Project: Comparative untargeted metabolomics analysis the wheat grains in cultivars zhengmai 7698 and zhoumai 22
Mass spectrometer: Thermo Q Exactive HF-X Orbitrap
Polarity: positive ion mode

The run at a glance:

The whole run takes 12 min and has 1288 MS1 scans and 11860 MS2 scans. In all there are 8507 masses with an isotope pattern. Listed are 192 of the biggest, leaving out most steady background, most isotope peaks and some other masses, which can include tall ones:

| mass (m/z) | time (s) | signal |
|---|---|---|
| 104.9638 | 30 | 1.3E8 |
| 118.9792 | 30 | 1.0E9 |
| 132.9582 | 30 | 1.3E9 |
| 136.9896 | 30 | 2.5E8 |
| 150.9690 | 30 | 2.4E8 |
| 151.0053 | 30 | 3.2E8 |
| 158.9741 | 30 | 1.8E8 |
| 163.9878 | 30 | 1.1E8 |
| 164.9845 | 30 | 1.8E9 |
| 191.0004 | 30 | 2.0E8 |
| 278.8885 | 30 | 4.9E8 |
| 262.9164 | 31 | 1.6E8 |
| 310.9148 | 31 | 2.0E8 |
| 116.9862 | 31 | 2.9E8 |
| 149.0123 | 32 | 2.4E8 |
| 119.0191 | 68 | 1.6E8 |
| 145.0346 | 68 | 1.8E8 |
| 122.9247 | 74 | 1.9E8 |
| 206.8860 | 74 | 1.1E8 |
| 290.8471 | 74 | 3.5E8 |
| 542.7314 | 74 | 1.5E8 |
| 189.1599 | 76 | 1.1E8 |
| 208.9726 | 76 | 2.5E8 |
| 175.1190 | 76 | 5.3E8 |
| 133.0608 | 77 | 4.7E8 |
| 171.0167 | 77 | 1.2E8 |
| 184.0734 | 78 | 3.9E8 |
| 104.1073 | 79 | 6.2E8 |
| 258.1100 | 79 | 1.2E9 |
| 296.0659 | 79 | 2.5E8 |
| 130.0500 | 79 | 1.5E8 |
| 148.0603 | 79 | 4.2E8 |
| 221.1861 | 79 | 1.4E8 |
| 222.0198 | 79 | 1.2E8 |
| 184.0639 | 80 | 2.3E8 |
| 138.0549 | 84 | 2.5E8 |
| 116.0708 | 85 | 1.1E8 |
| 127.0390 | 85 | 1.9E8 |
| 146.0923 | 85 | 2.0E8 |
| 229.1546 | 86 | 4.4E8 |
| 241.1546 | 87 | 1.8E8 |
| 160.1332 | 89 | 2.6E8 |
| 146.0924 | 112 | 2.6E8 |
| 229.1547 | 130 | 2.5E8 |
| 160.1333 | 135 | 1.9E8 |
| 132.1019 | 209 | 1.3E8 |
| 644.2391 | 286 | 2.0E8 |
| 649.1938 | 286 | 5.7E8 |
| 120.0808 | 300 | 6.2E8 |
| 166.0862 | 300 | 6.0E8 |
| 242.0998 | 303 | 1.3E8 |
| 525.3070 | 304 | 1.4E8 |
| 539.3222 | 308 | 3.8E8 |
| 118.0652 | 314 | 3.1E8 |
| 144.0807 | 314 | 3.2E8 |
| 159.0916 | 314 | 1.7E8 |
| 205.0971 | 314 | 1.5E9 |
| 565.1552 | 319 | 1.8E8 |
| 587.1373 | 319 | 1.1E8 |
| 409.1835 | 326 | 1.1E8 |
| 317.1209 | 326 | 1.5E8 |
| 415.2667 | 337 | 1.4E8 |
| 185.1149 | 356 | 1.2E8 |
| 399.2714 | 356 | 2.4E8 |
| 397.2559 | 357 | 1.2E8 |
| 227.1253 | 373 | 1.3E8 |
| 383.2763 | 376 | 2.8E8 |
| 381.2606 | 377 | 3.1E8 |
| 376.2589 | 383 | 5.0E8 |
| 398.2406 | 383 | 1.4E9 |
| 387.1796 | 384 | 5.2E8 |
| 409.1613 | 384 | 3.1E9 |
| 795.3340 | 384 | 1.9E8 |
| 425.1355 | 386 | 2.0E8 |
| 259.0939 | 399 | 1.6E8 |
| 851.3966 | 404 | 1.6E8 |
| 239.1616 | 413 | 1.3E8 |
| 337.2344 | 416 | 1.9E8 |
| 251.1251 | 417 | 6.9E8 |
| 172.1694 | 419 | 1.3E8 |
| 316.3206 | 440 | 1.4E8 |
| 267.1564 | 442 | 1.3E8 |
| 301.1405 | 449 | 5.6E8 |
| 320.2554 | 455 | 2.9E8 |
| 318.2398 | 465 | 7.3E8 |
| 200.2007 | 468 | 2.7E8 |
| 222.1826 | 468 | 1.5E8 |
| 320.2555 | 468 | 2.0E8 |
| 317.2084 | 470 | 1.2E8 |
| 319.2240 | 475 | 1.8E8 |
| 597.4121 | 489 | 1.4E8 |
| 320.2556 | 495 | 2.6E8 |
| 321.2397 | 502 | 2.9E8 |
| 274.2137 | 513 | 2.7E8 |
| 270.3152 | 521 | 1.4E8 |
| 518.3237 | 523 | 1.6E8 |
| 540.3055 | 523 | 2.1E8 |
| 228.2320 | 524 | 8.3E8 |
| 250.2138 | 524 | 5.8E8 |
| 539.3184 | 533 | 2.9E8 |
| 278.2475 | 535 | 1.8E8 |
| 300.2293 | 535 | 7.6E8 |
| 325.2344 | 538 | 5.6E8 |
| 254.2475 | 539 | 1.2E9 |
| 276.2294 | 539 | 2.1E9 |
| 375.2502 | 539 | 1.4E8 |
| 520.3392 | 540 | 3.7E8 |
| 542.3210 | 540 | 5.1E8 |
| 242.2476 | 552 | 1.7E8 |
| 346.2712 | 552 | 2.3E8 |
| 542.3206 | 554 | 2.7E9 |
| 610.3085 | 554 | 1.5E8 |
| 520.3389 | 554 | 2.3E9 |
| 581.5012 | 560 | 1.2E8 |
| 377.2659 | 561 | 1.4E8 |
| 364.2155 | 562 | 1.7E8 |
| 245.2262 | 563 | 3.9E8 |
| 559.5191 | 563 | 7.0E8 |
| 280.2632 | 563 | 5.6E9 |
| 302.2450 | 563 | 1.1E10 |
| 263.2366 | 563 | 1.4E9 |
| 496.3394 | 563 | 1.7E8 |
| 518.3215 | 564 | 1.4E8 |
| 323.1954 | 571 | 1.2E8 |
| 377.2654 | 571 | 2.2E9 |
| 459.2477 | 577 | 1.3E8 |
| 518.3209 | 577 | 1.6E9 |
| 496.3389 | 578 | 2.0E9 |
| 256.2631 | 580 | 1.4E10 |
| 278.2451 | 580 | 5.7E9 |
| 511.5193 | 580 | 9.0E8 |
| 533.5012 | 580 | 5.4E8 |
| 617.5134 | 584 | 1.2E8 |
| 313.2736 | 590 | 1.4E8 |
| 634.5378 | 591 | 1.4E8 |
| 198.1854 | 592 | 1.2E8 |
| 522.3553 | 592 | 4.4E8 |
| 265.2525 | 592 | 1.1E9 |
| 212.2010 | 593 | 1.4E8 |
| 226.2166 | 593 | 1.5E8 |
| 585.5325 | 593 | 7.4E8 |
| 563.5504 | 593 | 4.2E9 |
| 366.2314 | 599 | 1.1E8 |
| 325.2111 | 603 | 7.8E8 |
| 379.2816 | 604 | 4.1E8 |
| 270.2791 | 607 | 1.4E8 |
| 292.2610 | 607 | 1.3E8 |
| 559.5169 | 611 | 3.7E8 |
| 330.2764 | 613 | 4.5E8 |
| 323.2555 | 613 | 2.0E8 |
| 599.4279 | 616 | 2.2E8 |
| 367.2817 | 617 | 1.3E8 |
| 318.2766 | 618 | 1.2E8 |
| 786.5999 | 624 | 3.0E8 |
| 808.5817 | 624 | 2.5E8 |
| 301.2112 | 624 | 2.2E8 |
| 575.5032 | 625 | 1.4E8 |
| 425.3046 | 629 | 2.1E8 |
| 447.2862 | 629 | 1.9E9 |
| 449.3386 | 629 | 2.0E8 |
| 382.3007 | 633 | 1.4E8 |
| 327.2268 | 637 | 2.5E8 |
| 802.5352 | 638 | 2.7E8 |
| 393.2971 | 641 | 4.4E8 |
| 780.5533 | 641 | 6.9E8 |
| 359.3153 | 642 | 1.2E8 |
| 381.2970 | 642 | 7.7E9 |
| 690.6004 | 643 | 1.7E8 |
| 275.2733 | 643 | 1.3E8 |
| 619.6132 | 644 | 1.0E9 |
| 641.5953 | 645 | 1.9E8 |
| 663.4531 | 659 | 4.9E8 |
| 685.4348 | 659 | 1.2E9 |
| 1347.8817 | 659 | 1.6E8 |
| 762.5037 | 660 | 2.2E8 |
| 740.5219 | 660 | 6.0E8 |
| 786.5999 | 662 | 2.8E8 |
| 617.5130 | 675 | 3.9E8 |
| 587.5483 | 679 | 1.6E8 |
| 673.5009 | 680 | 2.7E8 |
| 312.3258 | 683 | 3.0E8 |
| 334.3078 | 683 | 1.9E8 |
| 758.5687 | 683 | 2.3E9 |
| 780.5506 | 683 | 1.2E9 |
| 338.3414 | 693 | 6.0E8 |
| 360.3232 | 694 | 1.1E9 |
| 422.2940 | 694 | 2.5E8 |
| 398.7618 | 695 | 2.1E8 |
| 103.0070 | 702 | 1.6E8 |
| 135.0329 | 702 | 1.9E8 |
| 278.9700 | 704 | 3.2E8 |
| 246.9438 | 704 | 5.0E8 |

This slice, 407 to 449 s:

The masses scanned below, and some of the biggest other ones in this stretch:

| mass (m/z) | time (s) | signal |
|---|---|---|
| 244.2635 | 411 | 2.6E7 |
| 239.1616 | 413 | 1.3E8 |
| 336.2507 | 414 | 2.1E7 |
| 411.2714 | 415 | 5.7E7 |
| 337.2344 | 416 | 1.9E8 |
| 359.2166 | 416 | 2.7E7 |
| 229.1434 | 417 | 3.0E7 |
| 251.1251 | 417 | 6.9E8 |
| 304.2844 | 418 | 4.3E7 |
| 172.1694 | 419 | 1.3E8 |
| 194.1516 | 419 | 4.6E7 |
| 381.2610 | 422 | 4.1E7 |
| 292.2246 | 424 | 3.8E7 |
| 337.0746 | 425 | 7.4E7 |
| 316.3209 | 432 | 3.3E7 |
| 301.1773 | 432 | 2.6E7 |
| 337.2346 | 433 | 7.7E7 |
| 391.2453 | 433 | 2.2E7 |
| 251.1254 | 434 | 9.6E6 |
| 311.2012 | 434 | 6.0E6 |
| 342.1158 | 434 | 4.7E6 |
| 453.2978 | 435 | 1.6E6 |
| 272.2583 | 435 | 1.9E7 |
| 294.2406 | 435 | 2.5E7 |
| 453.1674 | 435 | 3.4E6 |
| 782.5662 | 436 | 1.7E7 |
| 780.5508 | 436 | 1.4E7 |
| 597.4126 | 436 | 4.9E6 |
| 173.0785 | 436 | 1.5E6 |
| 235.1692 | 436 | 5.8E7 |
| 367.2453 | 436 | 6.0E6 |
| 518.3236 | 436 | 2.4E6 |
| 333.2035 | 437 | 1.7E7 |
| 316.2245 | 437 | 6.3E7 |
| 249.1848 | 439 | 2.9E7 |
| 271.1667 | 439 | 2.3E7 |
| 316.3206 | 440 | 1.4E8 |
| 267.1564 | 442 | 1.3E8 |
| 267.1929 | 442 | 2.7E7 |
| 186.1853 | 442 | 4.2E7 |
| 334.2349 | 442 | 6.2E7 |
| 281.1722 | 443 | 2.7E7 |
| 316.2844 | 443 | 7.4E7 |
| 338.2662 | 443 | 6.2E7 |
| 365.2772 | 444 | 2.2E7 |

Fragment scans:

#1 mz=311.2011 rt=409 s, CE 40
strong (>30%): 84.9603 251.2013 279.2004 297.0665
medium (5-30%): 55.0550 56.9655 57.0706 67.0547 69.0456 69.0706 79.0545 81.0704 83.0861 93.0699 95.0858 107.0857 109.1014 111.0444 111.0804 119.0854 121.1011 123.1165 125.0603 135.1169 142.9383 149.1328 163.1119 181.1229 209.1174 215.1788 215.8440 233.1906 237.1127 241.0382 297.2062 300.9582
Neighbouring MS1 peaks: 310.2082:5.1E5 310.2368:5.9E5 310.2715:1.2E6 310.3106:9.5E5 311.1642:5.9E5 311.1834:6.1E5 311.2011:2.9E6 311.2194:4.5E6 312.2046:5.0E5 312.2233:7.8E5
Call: Small ions: 149.1328 C11H17+, 135.1169 C10H15+, 125.0603 C7H9O2+, 123.1165 C9H15+, 121.1011 C9H13+, 119.0854 C9H11+, 111.0444 C6H7O2+, 109.1014 C8H13+, 107.0857 C8H11+, 95.0858 C7H11+, 93.0699 C7H9+, 83.0861 C6H11+, 81.0704 C6H9+, 79.0545 C6H7+, 69.0706 C5H9+, 69.0456 C3H5N2+, 67.0547 C5H7+, 57.0706 C4H9+, 55.0550 C4H7+. The spectrum may be mixed.

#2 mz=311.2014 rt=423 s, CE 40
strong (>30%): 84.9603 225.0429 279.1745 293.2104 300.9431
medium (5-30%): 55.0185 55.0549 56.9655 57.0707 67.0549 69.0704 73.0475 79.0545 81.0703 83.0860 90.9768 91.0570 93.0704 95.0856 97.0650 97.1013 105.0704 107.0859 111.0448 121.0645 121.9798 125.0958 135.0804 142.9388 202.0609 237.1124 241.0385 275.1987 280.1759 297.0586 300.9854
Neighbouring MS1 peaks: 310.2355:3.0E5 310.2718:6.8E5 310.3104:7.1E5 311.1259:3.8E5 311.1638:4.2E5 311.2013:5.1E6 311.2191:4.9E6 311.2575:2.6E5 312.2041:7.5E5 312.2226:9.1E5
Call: Ion formula probably C21H27O2+. The call may need more than this one scan. The spectrum may be mixed.

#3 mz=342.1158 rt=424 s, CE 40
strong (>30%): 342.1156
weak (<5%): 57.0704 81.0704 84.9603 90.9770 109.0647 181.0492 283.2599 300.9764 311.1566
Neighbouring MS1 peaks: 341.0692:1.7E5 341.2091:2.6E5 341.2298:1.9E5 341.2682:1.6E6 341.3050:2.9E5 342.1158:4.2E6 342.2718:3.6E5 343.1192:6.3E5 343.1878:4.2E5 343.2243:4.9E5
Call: Small ions: 81.0704 C6H9+, 57.0704 C4H9+.

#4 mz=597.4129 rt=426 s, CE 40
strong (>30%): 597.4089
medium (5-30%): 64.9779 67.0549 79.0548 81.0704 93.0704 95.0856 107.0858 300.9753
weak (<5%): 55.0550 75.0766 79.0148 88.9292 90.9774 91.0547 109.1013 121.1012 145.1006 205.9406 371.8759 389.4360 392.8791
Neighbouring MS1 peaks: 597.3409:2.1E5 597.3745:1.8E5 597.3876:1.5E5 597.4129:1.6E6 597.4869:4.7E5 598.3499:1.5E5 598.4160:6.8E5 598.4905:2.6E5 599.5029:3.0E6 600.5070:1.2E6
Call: Small ions: 121.1012 C9H13+, 109.1013 C8H13+, 107.0858 C8H11+, 95.0856 C7H11+, 93.0704 C7H9+, 91.0547 C7H7+, 81.0704 C6H9+, 79.0548 C6H7+, 67.0549 C5H7+, 55.0550 C4H7+. Possible markers: 91.0547 (benzyl or tropylium). Formula candidates: C30H62O9P+, score 0.38.

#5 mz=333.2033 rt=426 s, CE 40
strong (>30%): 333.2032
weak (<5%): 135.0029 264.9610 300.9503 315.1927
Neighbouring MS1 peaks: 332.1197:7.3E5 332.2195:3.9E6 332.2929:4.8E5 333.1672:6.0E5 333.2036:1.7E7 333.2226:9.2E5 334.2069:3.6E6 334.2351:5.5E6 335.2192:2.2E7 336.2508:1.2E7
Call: Ion formula probably C18H30NaO4+. This scan alone may not settle the call.

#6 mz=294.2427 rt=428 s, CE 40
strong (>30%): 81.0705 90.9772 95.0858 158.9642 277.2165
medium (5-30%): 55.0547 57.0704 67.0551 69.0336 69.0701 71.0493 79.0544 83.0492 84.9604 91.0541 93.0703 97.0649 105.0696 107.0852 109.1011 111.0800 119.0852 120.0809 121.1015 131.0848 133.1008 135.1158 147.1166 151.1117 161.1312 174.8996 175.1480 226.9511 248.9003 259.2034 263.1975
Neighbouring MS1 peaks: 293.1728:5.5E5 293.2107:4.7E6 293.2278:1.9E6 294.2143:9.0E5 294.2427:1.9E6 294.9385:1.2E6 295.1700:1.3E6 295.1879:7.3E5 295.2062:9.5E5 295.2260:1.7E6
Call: Ion formula probably C18H32NO2+. The spectrum may be mixed.
Peak formulas, by exact mass: 55.0547: C4H7+; 57.0704: C4H9+; 67.0551: C5H7+; 69.0336: C4H5O+; 69.0701: C5H9+; 71.0493: C4H7O+; 79.0544: C6H7+; 81.0705: C6H9+; 83.0492: C5H7O+; 91.0541: C7H7+; 93.0703: C7H9+; 95.0858: C7H11+; 97.0649: C6H9O+; 105.0696: C8H9+; 107.0852: C8H11+; 109.1011: C8H13+; 111.0800: C7H11O+; 119.0852: C9H11+; 120.0809: C8H10N+; 121.1015: C9H13+; 133.1008: C10H13+; 147.1166: C11H15+; 151.1117: C10H15O+; 175.1480: C13H19+; 277.2165: C18H29O2+ loss of NH3

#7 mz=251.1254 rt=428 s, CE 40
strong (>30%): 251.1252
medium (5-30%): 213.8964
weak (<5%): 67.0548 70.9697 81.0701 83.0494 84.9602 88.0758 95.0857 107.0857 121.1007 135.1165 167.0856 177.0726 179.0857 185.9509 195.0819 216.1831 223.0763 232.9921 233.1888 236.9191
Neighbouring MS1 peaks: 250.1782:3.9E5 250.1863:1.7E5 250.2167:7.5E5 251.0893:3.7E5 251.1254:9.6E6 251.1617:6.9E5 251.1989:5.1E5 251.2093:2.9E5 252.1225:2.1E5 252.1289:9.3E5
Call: The ion is C12H20NaO4+. This scan alone may not settle the call.

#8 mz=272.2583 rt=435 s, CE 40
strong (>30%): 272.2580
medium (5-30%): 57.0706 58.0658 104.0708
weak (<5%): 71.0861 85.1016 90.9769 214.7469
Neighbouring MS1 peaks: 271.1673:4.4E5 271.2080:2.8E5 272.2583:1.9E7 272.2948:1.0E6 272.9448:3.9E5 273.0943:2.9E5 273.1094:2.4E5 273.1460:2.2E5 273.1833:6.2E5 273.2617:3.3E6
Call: The ion is C16H34NO2+. Likely class: Carboxylic acids and derivatives.
Peak formulas, by exact mass: 57.0706: C4H9+; 58.0658: C3H8N+; 71.0861: C5H11+; 85.1016: C6H13+; 104.0708: C4H10NO2+; 272.2580: C16H34NO2+ (precursor)

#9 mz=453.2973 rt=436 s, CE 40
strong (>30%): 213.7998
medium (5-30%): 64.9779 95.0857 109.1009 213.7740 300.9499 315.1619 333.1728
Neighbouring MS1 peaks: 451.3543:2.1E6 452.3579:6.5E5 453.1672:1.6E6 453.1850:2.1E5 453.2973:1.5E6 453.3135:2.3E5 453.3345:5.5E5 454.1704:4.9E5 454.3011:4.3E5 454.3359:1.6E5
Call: Small ions: 109.1009 C8H13+, 95.0857 C7H11+. The spectrum may be mixed.

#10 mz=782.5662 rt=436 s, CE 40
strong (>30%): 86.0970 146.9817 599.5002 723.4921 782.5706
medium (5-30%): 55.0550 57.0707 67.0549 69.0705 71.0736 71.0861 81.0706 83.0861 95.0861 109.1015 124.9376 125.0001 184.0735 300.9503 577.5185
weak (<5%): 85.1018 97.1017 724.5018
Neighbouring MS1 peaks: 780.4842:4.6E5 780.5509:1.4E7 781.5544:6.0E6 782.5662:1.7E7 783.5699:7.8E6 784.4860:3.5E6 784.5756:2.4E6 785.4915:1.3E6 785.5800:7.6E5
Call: Ion formula probably C42H82NNaO8P+.
Peak formulas, by exact mass: 55.0550: C4H7+; 57.0707: C4H9+; 67.0549: C5H7+; 69.0705: C5H9+; 71.0861: C5H11+; 81.0706: C6H9+; 83.0861: C6H11+; 85.1018: C6H13+; 86.0970: C5H12N+; 95.0861: C7H11+; 97.1017: C7H13+; 109.1015: C8H13+; 146.9817: C2H5NaO4P+; 599.5002: C37H68NaO4+; 723.4921: C39H73NaO8P+ loss of C3H9N; 782.5706: C42H82NNaO8P+ (precursor)

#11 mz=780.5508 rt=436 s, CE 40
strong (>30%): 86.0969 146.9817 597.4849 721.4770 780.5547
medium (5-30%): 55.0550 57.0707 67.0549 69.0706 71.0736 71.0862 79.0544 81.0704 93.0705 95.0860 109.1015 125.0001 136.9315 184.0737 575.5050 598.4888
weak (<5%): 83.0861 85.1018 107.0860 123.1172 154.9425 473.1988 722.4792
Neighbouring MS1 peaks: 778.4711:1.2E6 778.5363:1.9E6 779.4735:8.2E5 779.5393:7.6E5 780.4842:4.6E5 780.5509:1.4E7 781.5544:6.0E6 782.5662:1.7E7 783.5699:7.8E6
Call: The ion is C42H80NNaO8P+.
Peak formulas, by exact mass: 55.0550: C4H7+; 57.0707: C4H9+; 67.0549: C5H7+; 69.0706: C5H9+; 71.0862: C5H11+; 79.0544: C6H7+; 81.0704: C6H9+; 83.0861: C6H11+; 85.1018: C6H13+; 86.0969: C5H12N+; 93.0705: C7H9+; 95.0860: C7H11+; 107.0860: C8H11+; 109.1015: C8H13+; 123.1172: C9H15+; 146.9817: C2H5NaO4P+; 721.4770: C39H71NaO8P+ loss of C3H9N; 780.5547: C42H80NNaO8P+ (precursor)

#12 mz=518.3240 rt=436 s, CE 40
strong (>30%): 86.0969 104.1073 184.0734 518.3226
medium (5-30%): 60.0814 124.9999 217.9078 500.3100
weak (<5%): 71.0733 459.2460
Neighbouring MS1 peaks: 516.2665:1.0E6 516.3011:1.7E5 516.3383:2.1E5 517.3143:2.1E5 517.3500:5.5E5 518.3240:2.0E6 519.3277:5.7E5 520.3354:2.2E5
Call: The ion is C26H49NO7P+. Likely class: Glycerophospholipids.
Peak formulas, by exact mass: 60.0814: C3H10N+; 86.0969: C5H12N+; 104.1073: C5H14NO+; 124.9999: C2H6O4P+; 184.0734: C5H15NO4P+; 518.3226: C26H49NO7P+ (precursor)

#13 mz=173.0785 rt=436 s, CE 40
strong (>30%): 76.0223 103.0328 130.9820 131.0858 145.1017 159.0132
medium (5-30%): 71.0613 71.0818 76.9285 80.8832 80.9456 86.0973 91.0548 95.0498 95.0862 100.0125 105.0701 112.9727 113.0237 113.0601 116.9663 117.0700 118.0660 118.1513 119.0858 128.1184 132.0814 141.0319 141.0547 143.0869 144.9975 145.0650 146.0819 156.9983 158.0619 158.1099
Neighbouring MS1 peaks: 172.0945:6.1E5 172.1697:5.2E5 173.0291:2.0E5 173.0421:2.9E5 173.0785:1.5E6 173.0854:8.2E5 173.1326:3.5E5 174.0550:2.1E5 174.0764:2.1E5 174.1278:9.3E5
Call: Small ions: 113.0237 C5H5O3+. The spectrum may be mixed.

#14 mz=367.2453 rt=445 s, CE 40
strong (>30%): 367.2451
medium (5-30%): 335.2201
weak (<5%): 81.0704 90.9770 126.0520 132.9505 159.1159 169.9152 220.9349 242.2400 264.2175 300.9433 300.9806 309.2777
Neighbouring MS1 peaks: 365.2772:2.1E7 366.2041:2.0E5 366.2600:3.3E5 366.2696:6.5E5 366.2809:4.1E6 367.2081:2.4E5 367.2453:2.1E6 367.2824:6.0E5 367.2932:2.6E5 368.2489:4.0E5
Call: Ion formula probably C19H36NaO5+. This ion alone may not settle the call.

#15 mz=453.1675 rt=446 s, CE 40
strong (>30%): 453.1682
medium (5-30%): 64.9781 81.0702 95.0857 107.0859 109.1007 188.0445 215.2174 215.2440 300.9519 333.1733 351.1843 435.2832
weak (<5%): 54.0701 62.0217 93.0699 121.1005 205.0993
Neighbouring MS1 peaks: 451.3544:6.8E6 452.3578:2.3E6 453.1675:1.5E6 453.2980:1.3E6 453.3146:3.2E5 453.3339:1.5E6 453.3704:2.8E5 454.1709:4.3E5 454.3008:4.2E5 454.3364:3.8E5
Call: Ion formula probably C24H30KO6+. This ion alone may not settle the call. The spectrum may be mixed.

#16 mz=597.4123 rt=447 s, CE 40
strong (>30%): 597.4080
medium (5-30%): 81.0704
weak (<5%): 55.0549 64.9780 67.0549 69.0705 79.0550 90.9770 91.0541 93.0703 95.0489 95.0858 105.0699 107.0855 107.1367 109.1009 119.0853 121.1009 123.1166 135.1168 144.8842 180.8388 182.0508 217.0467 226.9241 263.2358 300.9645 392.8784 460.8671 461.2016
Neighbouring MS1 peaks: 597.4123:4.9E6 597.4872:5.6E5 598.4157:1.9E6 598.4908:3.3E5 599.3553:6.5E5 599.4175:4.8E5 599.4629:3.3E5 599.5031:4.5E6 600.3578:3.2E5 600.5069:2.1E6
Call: Small ions: 135.1168 C10H15+, 123.1166 C9H15+, 121.1009 C9H13+, 119.0853 C9H11+, 109.1009 C8H13+, 107.0855 C8H11+, 105.0699 C8H9+, 95.0858 C7H11+, 93.0703 C7H9+, 91.0541 C7H7+, 81.0704 C6H9+, 79.0550 C6H7+, 69.0705 C5H9+, 67.0549 C5H7+, 55.0549 C4H7+. Possible markers: 91.0541 (benzyl or tropylium). Formula candidates: C35H58NaO6+, score 0.21; C32H57N2O8+, score 0.10; C37H57O6+, score 0.09.

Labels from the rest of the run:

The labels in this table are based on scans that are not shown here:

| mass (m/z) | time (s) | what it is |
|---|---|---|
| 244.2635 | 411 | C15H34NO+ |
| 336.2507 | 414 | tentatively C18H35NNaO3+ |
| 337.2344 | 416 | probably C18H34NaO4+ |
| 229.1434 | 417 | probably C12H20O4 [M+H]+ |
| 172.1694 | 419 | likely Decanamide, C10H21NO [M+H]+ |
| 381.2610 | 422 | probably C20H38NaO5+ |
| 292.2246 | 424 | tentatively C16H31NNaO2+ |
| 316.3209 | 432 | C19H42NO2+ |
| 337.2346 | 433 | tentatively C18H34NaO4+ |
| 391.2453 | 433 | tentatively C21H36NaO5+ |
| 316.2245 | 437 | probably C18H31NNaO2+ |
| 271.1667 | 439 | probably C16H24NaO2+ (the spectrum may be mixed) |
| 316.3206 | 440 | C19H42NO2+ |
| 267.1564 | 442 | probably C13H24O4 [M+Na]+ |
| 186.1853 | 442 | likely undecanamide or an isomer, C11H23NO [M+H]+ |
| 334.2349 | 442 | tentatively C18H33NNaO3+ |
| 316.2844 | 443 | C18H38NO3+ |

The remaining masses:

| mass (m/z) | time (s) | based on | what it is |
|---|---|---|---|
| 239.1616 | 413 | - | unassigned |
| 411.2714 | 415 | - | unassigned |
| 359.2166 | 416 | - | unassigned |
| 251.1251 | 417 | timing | probably [M+Na]+ of the molecule that gives 229.1434 (C12H20O4) |
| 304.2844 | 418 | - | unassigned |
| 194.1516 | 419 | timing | probably [M+Na]+ of the molecule that gives 172.1694 (likely Decanamide) |
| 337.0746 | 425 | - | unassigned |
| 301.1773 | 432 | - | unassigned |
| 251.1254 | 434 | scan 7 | probably C12H20NaO4+ |
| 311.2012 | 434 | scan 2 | tentatively C21H27O2+ (the spectrum may be mixed) |
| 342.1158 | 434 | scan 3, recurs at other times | unassigned (perhaps background, or a peak's tail) |
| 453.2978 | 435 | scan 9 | unassigned |
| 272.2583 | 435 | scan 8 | C16H34NO2+ |
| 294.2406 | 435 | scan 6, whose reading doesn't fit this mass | unassigned |
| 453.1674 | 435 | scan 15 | tentatively C24H30KO6+ (the spectrum may be mixed) |
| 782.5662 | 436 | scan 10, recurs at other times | tentatively C42H82NNaO8P+ (perhaps background, or a peak's tail) |
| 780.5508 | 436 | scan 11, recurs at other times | C42H80NNaO8P+ (perhaps background, or a peak's tail) |
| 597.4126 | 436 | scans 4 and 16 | unassigned |
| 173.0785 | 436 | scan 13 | unassigned |
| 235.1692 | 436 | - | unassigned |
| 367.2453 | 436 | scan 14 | tentatively C19H36NaO5+ |
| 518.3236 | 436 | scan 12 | C26H49NO7P+ |
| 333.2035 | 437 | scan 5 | tentatively C18H30NaO4+ |
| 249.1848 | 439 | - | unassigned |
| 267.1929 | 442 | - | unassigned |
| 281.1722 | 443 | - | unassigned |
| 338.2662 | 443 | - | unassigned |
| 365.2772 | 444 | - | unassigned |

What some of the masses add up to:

- At 417 s, 2 masses probably come from one molecule, C12H20O4: 229.1434 [M+H]+ and 251.1251 [M+Na]+.
- At 419 s, 2 masses probably come from one molecule, likely Decanamide (C10H21NO): 172.1694 [M+H]+ and 194.1516 [M+Na]+.